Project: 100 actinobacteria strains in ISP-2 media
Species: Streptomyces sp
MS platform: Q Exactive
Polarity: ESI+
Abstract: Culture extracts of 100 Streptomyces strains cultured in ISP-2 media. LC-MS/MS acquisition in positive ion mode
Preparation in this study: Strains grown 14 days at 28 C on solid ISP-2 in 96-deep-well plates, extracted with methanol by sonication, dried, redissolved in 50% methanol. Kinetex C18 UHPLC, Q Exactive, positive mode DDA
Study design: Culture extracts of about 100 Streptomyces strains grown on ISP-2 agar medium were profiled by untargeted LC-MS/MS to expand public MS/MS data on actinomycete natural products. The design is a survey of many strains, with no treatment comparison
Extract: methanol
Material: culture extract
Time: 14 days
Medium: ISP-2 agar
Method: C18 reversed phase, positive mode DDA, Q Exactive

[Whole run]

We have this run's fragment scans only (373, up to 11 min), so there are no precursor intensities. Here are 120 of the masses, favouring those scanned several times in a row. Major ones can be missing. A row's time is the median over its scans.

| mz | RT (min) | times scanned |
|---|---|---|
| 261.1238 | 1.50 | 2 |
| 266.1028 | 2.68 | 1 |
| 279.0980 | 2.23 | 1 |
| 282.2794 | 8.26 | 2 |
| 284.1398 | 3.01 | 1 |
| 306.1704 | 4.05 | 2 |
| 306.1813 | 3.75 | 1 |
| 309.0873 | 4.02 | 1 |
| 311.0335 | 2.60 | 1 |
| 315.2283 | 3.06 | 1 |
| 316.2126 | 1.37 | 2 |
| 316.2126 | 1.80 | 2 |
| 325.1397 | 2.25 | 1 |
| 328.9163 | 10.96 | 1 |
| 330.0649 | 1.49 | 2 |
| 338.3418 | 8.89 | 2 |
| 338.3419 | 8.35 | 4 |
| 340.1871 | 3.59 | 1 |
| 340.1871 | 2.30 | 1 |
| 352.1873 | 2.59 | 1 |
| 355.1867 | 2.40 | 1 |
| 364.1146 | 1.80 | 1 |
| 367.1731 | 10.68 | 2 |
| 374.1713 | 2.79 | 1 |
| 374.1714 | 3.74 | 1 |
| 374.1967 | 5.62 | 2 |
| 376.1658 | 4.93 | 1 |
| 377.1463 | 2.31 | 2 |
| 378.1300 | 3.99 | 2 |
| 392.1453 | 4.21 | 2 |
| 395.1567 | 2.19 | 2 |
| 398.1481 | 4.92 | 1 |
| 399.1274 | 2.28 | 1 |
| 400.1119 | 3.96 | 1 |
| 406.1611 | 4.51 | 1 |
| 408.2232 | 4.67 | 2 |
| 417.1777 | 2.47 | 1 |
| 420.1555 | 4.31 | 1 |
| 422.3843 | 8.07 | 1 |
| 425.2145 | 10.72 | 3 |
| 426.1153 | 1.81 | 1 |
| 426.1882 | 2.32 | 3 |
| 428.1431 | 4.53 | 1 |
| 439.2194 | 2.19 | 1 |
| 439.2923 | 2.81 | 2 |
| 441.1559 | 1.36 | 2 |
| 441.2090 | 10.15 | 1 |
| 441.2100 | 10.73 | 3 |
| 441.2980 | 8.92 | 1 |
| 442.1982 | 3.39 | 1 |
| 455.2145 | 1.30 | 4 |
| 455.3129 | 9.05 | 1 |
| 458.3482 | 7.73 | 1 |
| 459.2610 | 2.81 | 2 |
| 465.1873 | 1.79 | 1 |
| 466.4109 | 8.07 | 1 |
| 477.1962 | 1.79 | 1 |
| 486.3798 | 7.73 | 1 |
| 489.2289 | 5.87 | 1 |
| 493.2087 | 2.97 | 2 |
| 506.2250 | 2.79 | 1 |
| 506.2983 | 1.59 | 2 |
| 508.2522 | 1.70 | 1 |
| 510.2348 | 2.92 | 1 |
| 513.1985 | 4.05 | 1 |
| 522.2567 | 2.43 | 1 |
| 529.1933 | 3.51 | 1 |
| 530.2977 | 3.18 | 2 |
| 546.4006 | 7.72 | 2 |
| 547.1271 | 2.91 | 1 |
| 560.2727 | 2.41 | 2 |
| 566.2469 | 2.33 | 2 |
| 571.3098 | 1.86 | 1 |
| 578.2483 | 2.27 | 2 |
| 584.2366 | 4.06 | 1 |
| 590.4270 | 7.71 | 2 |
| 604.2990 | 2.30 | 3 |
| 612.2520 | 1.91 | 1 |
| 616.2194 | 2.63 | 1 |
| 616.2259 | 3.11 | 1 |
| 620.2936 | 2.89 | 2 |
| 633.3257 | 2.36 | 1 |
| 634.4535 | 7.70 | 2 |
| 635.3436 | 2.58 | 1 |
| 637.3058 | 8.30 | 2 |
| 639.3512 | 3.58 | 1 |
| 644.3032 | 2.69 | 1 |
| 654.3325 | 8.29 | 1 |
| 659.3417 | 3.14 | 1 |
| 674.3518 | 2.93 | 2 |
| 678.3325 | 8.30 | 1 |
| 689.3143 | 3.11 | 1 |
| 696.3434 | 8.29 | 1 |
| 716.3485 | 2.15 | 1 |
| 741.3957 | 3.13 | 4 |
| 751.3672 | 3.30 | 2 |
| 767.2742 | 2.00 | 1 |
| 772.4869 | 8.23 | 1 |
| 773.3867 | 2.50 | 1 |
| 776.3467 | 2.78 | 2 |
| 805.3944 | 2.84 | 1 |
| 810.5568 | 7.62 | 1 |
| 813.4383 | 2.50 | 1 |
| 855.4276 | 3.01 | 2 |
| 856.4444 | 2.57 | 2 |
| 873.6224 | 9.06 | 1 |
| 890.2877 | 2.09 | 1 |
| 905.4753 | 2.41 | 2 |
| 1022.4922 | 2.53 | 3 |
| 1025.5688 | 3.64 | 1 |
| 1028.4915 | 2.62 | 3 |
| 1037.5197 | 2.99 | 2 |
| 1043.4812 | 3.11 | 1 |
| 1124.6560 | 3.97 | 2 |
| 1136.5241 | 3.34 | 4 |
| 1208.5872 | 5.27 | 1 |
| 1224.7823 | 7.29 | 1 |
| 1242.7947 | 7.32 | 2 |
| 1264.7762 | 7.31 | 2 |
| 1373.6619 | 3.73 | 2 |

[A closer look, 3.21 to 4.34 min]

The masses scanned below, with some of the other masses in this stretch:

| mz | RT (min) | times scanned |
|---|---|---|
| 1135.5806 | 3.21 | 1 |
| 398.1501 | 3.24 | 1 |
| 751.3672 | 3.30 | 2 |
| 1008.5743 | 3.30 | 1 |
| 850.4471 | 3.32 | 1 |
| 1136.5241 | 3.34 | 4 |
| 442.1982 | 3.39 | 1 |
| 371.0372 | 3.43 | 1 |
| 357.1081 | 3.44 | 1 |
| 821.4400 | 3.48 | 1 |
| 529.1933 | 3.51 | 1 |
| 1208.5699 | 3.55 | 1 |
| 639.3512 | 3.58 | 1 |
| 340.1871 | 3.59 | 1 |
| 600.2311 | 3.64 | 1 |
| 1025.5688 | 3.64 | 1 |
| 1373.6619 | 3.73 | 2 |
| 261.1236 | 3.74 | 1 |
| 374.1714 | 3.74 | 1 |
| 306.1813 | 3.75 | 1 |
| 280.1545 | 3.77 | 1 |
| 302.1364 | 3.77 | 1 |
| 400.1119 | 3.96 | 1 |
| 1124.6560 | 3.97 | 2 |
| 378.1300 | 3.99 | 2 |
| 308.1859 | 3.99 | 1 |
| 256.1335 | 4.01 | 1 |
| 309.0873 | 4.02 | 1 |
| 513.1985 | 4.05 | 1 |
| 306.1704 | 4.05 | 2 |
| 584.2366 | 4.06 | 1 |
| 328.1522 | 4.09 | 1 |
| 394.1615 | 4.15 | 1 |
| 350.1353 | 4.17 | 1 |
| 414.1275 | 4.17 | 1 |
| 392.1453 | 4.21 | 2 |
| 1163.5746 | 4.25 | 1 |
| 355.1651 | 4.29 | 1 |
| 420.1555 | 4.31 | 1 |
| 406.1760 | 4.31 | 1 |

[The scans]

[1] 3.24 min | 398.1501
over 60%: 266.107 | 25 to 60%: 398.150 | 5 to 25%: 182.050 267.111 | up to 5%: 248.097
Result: Likely 2-Methylthioribosyl-trans-zeatin, CSc1nc(NCC=C(C)CO)c2ncn(C3OC(CO)C(O)C3O)c2n1 (C16H23N5O5S, [M+H]+). (p = 0.71).
Ranked candidates for C16H23N5O5S [M+H]+: 2-Methylthioribosyl-trans-zeatin, CSc1nc(NCC=C(C)CO)c2ncn(C3OC(CO)C(O)C3O)c2n1: 0.71; none of these: 0.29
Peak assignments: 182.050 C6H8N5S+; 248.097 C11H14N5S+; 266.107 C11H16N5OS+ from *n1cnc2c(NCC=C(C)CO)nc(SC)nc21; 398.150 C16H24N5O5S+ (precursor)

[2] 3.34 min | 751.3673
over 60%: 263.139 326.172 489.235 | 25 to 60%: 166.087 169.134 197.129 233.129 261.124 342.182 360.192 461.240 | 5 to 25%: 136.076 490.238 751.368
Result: Likely CC(C)C(NC(=O)C1CCCN1C(=O)C(N)Cc1ccc(O)cc1)C(=O)NC(CCC(=O)O)C(=O)N1CCCC1C(=O)NC(Cc1ccccc1)C(=O)O or a close isomer (C38H50N6O10, [M+H]+). (p = 0.79). Likely class: Carboxylic acids and derivatives.
Peak assignments: 136.076 C8H10NO+; 166.087 C9H12NO2+; 169.134 C9H17N2O+; 197.129 C10H17N2O2+; 233.129 C13H17N2O2+; 261.124 C14H17N2O3+; 263.139 C14H19N2O3+; 326.172 C15H24N3O5+; 342.182 C19H24N3O3+; 360.192 C19H26N3O4+; 489.235 C24H33N4O7+; 751.368 C38H51N6O10+ (precursor)

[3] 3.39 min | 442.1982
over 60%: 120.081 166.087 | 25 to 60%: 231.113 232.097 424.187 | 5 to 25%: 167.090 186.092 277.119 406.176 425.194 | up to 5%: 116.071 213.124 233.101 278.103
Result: C23H28N3O6+; most likely C23H27N3O6 as [M+H]+. No structure assigned. (p = 0.99). Likely class: Carboxylic acids and derivatives.
Ranked candidates for C23H27N3O6 [M+H]+: NC(CCC(=O)NC(Cc1ccccc1)C(=O)NC(Cc1ccccc1)C(=O)O)C(=O)O (in silico): 0.09; NC(CCC(=O)NC(Cc1ccccc1)C(=O)O)C(=O)NC(Cc1ccccc1)C(=O)O (in silico): 0.08; Glu-Phe-Phe, NC(CCC(=O)O)C(=O)NC(Cc1ccccc1)C(=O)NC(Cc1ccccc1)C(=O)O: 0.04; none of these: 0.79
Peak assignments: 120.081 C8H10N+; 166.087 C9H12NO2+; 186.092 C12H12NO+; 231.113 C13H15N2O2+; 232.097 C13H14NO3+; 277.119 C14H17N2O4+; 278.103 C14H16NO5+; 406.176 C23H24N3O4+ (loss of 2 H2O); 424.187 C23H26N3O5+ (loss of H2O)

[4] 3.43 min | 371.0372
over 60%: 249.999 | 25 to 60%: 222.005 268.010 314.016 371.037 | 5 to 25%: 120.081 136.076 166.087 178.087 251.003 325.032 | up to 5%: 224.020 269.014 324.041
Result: Ion formula probably C14H15N2O6S2+. (p = 0.55).
Peak assignments: 120.081 C8H10N+; 136.076 C8H10NO+; 166.087 C9H12NO2+; 178.087 C10H12NO2+; 249.999 C11H8NO2S2+; 268.010 C11H10NO3S2+; 314.016 C12H12NO5S2+ (loss of C2H3NO); 325.032 C13H13N2O4S2+ (loss of CH2O2); 371.037 C14H15N2O6S2+ (precursor)

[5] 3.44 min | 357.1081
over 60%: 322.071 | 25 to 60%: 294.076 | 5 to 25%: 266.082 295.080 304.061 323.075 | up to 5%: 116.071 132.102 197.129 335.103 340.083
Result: C18H17N2O6+; most likely C18H13NO6 as [M+NH4]+. No structure assigned. (p = 0.73).
Peak assignments: 266.082 C16H12NO3+ (loss of C2H5NO3); 294.076 C17H12NO4+ (loss of CH5NO2); 304.061 C18H10NO4+ (loss of 2 H2O + NH3); 322.071 C18H12NO5+ (loss of H2O + NH3)

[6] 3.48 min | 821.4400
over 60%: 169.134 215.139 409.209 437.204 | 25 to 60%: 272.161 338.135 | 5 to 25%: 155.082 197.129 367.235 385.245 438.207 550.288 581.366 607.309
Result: C38H61N8O12+; most likely C38H60N8O12 as [M+H]+. No structure assigned. (p = 0.93). Likely class: Polypeptides.
Ranked candidates for C38H60N8O12 [M+H]+: CC(C)CC(NC(=O)C(NC(=O)C1CCCN1C(=O)C(CCC(=O)O)NC(=O)C1CCC(=O)N1)C(C)C)C(=O)NCC(=O)N1CCCC1C(=O)NC(C(=O)O)C(C)C (in silico): 0.20; none of these: 0.80
Peak assignments: 155.082 C7H11N2O2+; 169.134 C9H17N2O+; 197.129 C10H17N2O2+; 215.139 C10H19N2O3+

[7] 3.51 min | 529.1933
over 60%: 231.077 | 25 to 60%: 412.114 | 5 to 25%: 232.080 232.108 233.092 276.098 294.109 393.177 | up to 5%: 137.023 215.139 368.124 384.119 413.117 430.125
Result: Ion formula probably C25H29N4O9+. This ion alone may not settle the call. (p = 0.67).
Peak assignments: 231.077 C12H11N2O3+; 232.108 C12H14N3O2+; 233.092 C12H13N2O3+; 276.098 C13H14N3O4+; 294.109 C13H16N3O5+; 384.119 C19H18N3O6+; 393.177 C18H25N4O6+; 412.114 C20H18N3O7+

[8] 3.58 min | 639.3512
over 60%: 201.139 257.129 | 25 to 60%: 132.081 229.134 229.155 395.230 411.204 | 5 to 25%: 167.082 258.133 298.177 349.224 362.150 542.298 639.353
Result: C33H47N6O7+; most likely C33H46N6O7 as [M+H]+. No structure assigned. (p = 0.94).
Peak assignments: 132.081 C9H10N+; 167.082 C8H11N2O2+; 201.139 C13H17N2+; 229.134 C14H17N2O+; 229.155 C11H21N2O3+; 257.129 C15H17N2O2+; 298.177 C14H24N3O4+; 362.150 C21H20N3O3+; 395.230 C19H31N4O5+; 411.204 C22H27N4O4+; 542.298 C28H40N5O6+ (loss of C5H7NO); 639.353 C33H47N6O7+ (precursor)

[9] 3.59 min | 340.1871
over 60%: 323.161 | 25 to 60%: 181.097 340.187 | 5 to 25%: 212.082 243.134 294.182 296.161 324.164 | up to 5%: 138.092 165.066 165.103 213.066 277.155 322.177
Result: C16H26N3O5+; most likely C16H25N3O5 as [M+H]+. No structure assigned. (p = 0.71).
Peak assignments: 181.097 C9H13N2O2+; 243.134 C11H19N2O4+ (loss of C5H7NO); 294.182 C15H24N3O3+ (loss of CH2O2); 296.161 C14H22N3O4+ (loss of C2H4O); 323.161 C16H23N2O5+ (loss of NH3); 340.187 C16H26N3O5+ (precursor)

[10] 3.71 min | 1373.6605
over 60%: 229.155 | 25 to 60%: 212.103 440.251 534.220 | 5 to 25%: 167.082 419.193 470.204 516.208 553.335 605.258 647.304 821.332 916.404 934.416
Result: Fragments with one fitting formula: 167.082 C8H11N2O2+.

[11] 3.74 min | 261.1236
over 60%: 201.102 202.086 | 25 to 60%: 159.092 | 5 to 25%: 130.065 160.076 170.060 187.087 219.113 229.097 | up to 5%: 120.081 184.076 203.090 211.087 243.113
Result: Ion formula C14H17N2O3+; adduct and structure open. (p = 1.00). Likely class: Carboxylic acids and derivatives.
Peak assignments: 130.065 C9H8N+; 159.092 C10H11N2+; 160.076 C10H10NO+; 170.060 C11H8NO+ (loss of C3H9NO2); 187.087 C11H11N2O+ (loss of C3H6O2); 201.102 C12H13N2O+ (loss of C2H4O2); 202.086 C12H12NO2+ (loss of C2H5NO); 211.087 C13H11N2O+; 219.113 C12H15N2O2+ (loss of C2H2O); 229.097 C13H13N2O2+ (loss of CH4O); 243.113 C14H15N2O2+ (loss of H2O)

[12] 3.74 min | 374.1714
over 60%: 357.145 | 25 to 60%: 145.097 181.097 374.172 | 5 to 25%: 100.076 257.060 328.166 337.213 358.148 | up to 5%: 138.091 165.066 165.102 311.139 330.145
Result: Ion formula C19H24N3O5+; adduct and structure open. (p = 0.98).
Peak assignments: 100.076 C5H10NO+; 145.097 C6H13N2O2+; 165.066 C8H9N2O2+; 165.102 C9H13N2O+; 181.097 C9H13N2O2+; 311.139 C18H19N2O3+ (loss of CH5NO2); 328.166 C18H22N3O3+ (loss of CH2O2); 330.145 C17H20N3O4+ (loss of C2H4O); 357.145 C19H21N2O5+ (loss of NH3); 374.172 C19H24N3O5+ (precursor)

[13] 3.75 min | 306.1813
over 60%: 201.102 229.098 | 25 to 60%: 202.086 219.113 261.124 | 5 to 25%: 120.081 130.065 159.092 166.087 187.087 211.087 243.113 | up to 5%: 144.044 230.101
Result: Ion formula probably C16H24N3O3+. This ion alone may not settle the call. (p = 0.56).
Peak assignments: 120.081 C8H10N+; 130.065 C9H8N+; 159.092 C10H11N2+; 166.087 C9H12NO2+; 187.087 C11H11N2O+; 201.102 C12H13N2O+; 202.086 C12H12NO2+; 211.087 C13H11N2O+; 219.113 C12H15N2O2+ (loss of C4H9NO); 229.098 C13H13N2O2+; 243.113 C14H15N2O2+; 261.124 C14H17N2O3+ (loss of C2H7N)

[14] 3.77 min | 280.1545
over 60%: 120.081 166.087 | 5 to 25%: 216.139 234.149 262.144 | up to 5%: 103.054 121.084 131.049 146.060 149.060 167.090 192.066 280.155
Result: Ion formula C15H22NO4+; adduct and structure open. (p = 1.00). Likely class: Carboxylic acids and derivatives.
Peak assignments: 120.081 C8H10N+; 166.087 C9H12NO2+; 216.139 C14H18NO+ (loss of CH2O2 + H2O); 234.149 C14H20NO2+ (loss of CH2O2); 262.144 C15H20NO3+ (loss of H2O); 280.155 C15H22NO4+ (precursor)

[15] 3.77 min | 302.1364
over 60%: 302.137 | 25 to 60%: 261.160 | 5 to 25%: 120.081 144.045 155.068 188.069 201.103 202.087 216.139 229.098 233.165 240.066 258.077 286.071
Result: Ion formula C15H21NNaO4+; adduct and structure open. This ion alone may not settle the call.

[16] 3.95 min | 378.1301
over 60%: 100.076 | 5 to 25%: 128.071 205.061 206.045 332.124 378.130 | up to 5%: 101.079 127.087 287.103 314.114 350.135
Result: Formula C17H19N3O7 ([M+H]+), rings plus double bonds: 10. No structure assigned.
Peak assignments: 100.076 C5H10NO+; 128.071 C6H10NO2+; 205.061 C10H9N2O3+; 206.045 C10H8NO4+; 332.124 C16H18N3O5+ (loss of CH2O2); 350.135 C16H20N3O6+ (loss of CO); 378.130 C17H20N3O7+ (precursor)

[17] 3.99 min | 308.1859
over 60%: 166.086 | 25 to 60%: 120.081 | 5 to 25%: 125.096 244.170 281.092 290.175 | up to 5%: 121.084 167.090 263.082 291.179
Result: C17H26NO4+; most likely C17H25NO4 as [M+H]+. No structure assigned. (p = 0.94). Likely class: Carboxylic acids and derivatives.
Ranked candidates for C17H25NO4 [M+H]+: O=C(CCCCCCCO)NC(Cc1ccccc1)C(=O)O (in silico): 0.13; CCCCCC(O)CC(=O)NC(Cc1ccccc1)C(=O)O (in silico): 0.06; none of these: 0.81
Peak assignments: 120.081 C8H10N+; 125.096 C8H13O+; 166.086 C9H12NO2+; 244.170 C16H22NO+ (loss of CH2O2 + H2O); 290.175 C17H24NO3+ (loss of H2O)

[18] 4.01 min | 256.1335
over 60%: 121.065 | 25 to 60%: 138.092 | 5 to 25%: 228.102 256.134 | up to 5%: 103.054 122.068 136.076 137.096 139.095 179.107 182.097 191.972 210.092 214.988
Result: [M+H]+ of C16H17NO2; best candidate, uncertain: N-[2-(4-hydroxyphenyl)ethyl]-2-phenylacetamide, O=C(Cc1ccccc1)NCCc1ccc(O)cc1. (p = 0.65).
Ranked candidates for C16H17NO2 [M+H]+: N-[2-(4-hydroxyphenyl)ethyl]-2-phenylacetamide, O=C(Cc1ccccc1)NCCc1ccc(O)cc1: 0.65; none of these: 0.35
Peak assignments: 121.065 C8H9O+; 138.092 C8H12NO+; 228.102 C14H14NO2+ (loss of C2H4); 256.134 C16H18NO2+ (precursor)

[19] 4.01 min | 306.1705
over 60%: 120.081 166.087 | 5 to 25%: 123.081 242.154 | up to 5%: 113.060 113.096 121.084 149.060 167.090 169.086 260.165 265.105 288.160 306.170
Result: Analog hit: 3-hydroxydecanoyl phenylalanine | CCCCCCCC(O)CC(=O)NC(Cc1ccccc1)C(=O)O | [M+H]+ | delta -30.0470 | -C2H6. (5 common, 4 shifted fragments) That gives C17H23NO4 ([M+H]+). The scaffold is a hypothesis.
Peak assignments: 120.081 C8H10N+; 123.081 C8H11O+; 149.060 C9H9O2+; 166.087 C9H12NO2+; 242.154 C16H20NO+ (loss of CH2O2 + H2O); 260.165 C16H22NO2+ (loss of CH2O2); 288.160 C17H22NO3+ (loss of H2O); 306.170 C17H24NO4+ (precursor)

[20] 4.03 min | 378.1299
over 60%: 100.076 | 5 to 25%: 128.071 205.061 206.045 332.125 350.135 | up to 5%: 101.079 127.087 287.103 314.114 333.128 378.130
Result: Best formula C17H19N3O7 as [M+H]+; not identified further.
Peak assignments: 100.076 C5H10NO+; 128.071 C6H10NO2+; 205.061 C10H9N2O3+; 206.045 C10H8NO4+; 332.125 C16H18N3O5+ (loss of CH2O2); 350.135 C16H20N3O6+ (loss of CO); 378.130 C17H20N3O7+ (precursor)

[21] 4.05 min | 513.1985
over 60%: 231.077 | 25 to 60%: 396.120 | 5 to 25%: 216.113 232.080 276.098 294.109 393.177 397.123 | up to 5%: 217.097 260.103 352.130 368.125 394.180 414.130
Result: Formula candidates: C25H29N4O8+, score 0.12.

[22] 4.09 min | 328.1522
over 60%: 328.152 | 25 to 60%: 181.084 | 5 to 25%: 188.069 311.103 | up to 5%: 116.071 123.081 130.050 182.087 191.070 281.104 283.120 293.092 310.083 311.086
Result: Appears at about the same time as scan 19, and the two masses fit one molecule, C17H23NO4, as [M+H]+ there and [M+Na]+ here. The ion is then C17H23NNaO4+.
Ranked candidates for C17H23NO4 [M+Na]+: CCC1(C)OC(=O)N2CCc3cc(OC)c(OC)cc3C21C: 0.10; C#CC(C)(C)NC(=O)CCc1cc(OC)c(OC)c(OC)c1 (in silico): 0.04; none of these: 0.86
Peak assignments: 116.071 C5H10NO2+; 181.084 C8H14NaO3+; 188.069 C9H11NNaO2+; 191.070 C11H11O3+; 328.152 C17H23NNaO4+ (precursor)

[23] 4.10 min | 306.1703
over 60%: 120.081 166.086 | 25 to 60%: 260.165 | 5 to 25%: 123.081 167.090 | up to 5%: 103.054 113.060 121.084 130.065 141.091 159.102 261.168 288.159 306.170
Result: Level 3: related to the [M+H]+ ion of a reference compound, O=C(O)C(Cc1ccccc1)NC1CCCCC1, with +C2H2O2 (+58.0055 Da). (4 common, 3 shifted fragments) That gives C17H23NO4 ([M+H]+).
Peak assignments: 103.054 C8H7+; 113.060 C6H9O2+; 120.081 C8H10N+; 141.091 C8H13O2+; 166.086 C9H12NO2+; 260.165 C16H22NO2+ (loss of CH2O2); 306.170 C17H24NO4+ (precursor)

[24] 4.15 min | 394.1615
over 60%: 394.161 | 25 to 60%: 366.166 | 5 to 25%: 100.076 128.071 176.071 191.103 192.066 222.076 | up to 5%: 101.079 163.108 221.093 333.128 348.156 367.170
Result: C18H24N3O7+; most likely C18H23N3O7 as [M+H]+. No structure assigned. (p = 0.90).
Ranked candidates for C18H23N3O7 [M+H]+: CC1OC(c2ccccc2O)=NC1C(=O)NC(CCCCN(O)C=O)C(=O)O (in silico): 0.13; none of these: 0.87
Peak assignments: 100.076 C5H10NO+; 128.071 C6H10NO2+; 163.108 C6H15N2O3+; 176.071 C10H10NO2+; 191.103 C7H15N2O4+; 192.066 C10H10NO3+; 221.093 C11H13N2O3+; 222.076 C11H12NO4+; 348.156 C17H22N3O5+ (loss of CH2O2); 366.166 C17H24N3O6+ (loss of CO); 394.161 C18H24N3O7+ (precursor)

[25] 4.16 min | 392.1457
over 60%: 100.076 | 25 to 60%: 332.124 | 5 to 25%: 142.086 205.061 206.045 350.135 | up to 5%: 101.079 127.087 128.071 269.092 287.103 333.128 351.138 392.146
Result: C18H22N3O7+; most likely C18H21N3O7 as [M+H]+. No structure assigned. (p = 0.87). Likely class: Carboxylic acids and derivatives.
Ranked candidates for C18H21N3O7 [M+H]+: CC(=O)N(O)CCCCC(NC(=O)c1coc(-c2ccccc2O)n1)C(=O)O (in silico): 0.19; none of these: 0.81
Peak assignments: 100.076 C5H10NO+; 142.086 C7H12NO2+; 205.061 C10H9N2O3+; 206.045 C10H8NO4+; 332.124 C16H18N3O5+ (loss of C2H4O2); 350.135 C16H20N3O6+ (loss of C2H2O); 392.146 C18H22N3O7+ (precursor)

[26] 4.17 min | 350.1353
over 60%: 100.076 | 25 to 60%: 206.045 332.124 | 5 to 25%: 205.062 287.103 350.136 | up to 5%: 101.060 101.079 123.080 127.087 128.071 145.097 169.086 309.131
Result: C16H20N3O6+; most likely C16H19N3O6 as [M+H]+. No structure assigned. (p = 0.75).
Peak assignments: 100.076 C5H10NO+; 128.071 C6H10NO2+; 205.062 C10H9N2O3+; 206.045 C10H8NO4+; 287.103 C15H15N2O4+ (loss of CH5NO2); 332.124 C16H18N3O5+ (loss of H2O); 350.136 C16H20N3O6+ (precursor)

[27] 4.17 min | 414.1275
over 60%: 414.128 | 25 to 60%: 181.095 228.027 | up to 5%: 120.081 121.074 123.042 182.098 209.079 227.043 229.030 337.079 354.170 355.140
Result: Appears at about the same time as scan 25, and together they fit one molecule, C18H21N3O7, as [M+H]+ there and [M+Na]+ here. That would make the ion C18H21N3NaO7+.
Peak assignments: 181.095 C7H14N2NaO2+; 228.027 C10H7NNaO4+; 414.128 C18H21N3NaO7+ (precursor)

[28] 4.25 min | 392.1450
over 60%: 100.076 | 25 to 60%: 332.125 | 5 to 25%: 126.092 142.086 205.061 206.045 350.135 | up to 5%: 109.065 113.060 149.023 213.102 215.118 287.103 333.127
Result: C18H22N3O7+; most likely C18H21N3O7 as [M+H]+. No structure assigned. (p = 0.86). Likely class: Carboxylic acids and derivatives.
Ranked candidates for C18H21N3O7 [M+H]+: CC(=O)N(O)CCCCC(NC(=O)c1coc(-c2ccccc2O)n1)C(=O)O (in silico): 0.19; none of these: 0.81
Peak assignments: 100.076 C5H10NO+; 126.092 C7H12NO+; 142.086 C7H12NO2+; 205.061 C10H9N2O3+; 206.045 C10H8NO4+; 332.125 C16H18N3O5+ (loss of C2H4O2); 350.135 C16H20N3O6+ (loss of C2H2O)

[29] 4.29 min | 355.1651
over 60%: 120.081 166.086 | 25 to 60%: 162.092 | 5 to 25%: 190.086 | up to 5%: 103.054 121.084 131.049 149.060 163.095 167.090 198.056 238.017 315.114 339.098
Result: C20H23N2O4+; most likely C20H22N2O4 as [M+H]+. No structure assigned. (p = 1.00). Likely class: Carboxylic acids and derivatives.
Ranked candidates for C20H22N2O4 [M+H]+: CC(=O)NC(Cc1ccccc1)C(=O)NC(Cc1ccccc1)C(=O)O: 0.47; none of these: 0.53
Peak assignments: 120.081 C8H10N+; 162.092 C10H12NO+; 166.086 C9H12NO2+; 190.086 C11H12NO2+

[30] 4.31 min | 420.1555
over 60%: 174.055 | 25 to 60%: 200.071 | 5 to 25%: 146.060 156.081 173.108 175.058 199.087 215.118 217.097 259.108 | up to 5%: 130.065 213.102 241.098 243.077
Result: C23H22N3O5+; most likely C23H21N3O5 as [M+H]+. No structure assigned. (p = 0.99).
Peak assignments: 130.065 C9H8N+; 146.060 C9H8NO+; 156.081 C11H10N+; 173.108 C11H13N2+; 174.055 C10H8NO2+; 199.087 C12H11N2O+; 200.071 C12H10NO2+; 215.118 C13H15N2O+; 217.097 C12H13N2O2+; 243.077 C13H11N2O3+; 259.108 C14H15N2O3+

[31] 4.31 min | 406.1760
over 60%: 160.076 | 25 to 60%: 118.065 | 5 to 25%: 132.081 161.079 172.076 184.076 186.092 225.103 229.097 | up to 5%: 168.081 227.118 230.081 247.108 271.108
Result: C23H24N3O4+; most likely C23H23N3O4 as [M+H]+. No structure assigned. (p = 0.99).
Peak assignments: 118.065 C8H8N+; 132.081 C9H10N+; 160.076 C10H10NO+; 172.076 C11H10NO+; 184.076 C12H10NO+; 186.092 C12H12NO+; 225.103 C14H13N2O+; 229.097 C13H13N2O2+

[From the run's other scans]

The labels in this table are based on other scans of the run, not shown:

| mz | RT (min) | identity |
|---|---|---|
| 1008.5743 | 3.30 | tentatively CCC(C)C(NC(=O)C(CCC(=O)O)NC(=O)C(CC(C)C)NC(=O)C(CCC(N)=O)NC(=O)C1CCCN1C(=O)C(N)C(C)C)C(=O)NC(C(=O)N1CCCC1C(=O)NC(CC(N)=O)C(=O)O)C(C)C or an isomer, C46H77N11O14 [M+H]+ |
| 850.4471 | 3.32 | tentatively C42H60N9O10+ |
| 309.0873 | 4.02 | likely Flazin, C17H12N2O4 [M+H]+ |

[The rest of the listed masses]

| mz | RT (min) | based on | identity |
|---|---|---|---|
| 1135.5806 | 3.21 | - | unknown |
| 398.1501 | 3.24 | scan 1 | likely 2-Methylthioribosyl-trans-zeatin, C16H23N5O5S [M+H]+ |
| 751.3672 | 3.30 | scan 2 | likely CC(C)C(NC(=O)C1CCCN1C(=O)C(N)Cc1ccc(O)cc1)C(=O)NC(CCC(=O)O)C(=O)N1CCCC1C(=O)NC(Cc1ccccc1)C(=O)O or an isomer, C38H50N6O10 [M+H]+ |
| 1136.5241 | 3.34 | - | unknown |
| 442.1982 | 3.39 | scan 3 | probably C23H27N3O6 [M+H]+ |
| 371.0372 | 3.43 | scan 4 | tentatively C14H15N2O6S2+ |
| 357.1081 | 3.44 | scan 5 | probably C18H13NO6 [M+NH4]+ |
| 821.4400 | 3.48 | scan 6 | probably C38H60N8O12 [M+H]+ |
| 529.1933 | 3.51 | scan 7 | tentatively C25H29N4O9+ |
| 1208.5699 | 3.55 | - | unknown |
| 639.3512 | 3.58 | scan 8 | probably C33H46N6O7 [M+H]+ |
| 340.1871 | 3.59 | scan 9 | probably C16H25N3O5 [M+H]+ |
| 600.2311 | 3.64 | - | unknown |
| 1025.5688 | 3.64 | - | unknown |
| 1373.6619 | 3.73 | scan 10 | unknown |
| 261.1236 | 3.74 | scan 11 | C14H17N2O3+ |
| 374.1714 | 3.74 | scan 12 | C19H24N3O5+ |
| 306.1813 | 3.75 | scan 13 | tentatively C16H24N3O3+ |
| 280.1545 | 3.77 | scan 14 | C15H22NO4+ |
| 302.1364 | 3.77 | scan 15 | probably C15H21NNaO4+ |
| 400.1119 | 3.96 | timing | probably [M+Na]+ of the molecule that gives 378.1300 (C17H19N3O7) |
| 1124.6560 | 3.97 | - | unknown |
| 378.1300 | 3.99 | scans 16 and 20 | probably C17H19N3O7 [M+H]+ |
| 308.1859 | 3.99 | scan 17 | probably C17H25NO4 [M+H]+ |
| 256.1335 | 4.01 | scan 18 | tentatively N-[2-(4-hydroxyphenyl)ethyl]-2-phenylacetamide, C16H17NO2 [M+H]+ |
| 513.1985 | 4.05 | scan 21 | unknown |
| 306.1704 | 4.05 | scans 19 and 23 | probably C17H23NO4 [M+H]+ |
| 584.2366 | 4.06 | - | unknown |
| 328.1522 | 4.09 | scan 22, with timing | probably [M+Na]+ of the molecule that gives 306.1704 (C17H23NO4) |
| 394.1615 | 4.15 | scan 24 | probably C18H23N3O7 [M+H]+ |
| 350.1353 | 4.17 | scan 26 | probably C16H19N3O6 [M+H]+ |
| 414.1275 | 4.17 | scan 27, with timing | probably [M+Na]+ of the molecule that gives 392.1453 (C18H21N3O7) |
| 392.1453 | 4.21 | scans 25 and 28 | probably C18H21N3O7 [M+H]+ |
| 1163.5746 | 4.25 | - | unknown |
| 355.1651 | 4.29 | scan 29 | probably C20H22N2O4 [M+H]+ |
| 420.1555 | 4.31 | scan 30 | probably C23H21N3O5 [M+H]+ |
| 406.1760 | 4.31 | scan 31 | probably C23H23N3O4 [M+H]+ |

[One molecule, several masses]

- At 3.99 min, 2 masses probably come from one molecule, C17H19N3O7: 378.1300 [M+H]+ and 400.1119 [M+Na]+.
- At 4.05 min, 2 masses probably come from one molecule, C17H23NO4: 306.1704 [M+H]+ and 328.1522 [M+Na]+.
- At 4.21 min, 2 masses probably come from one molecule, C18H21N3O7: 392.1453 [M+H]+ and 414.1275 [M+Na]+.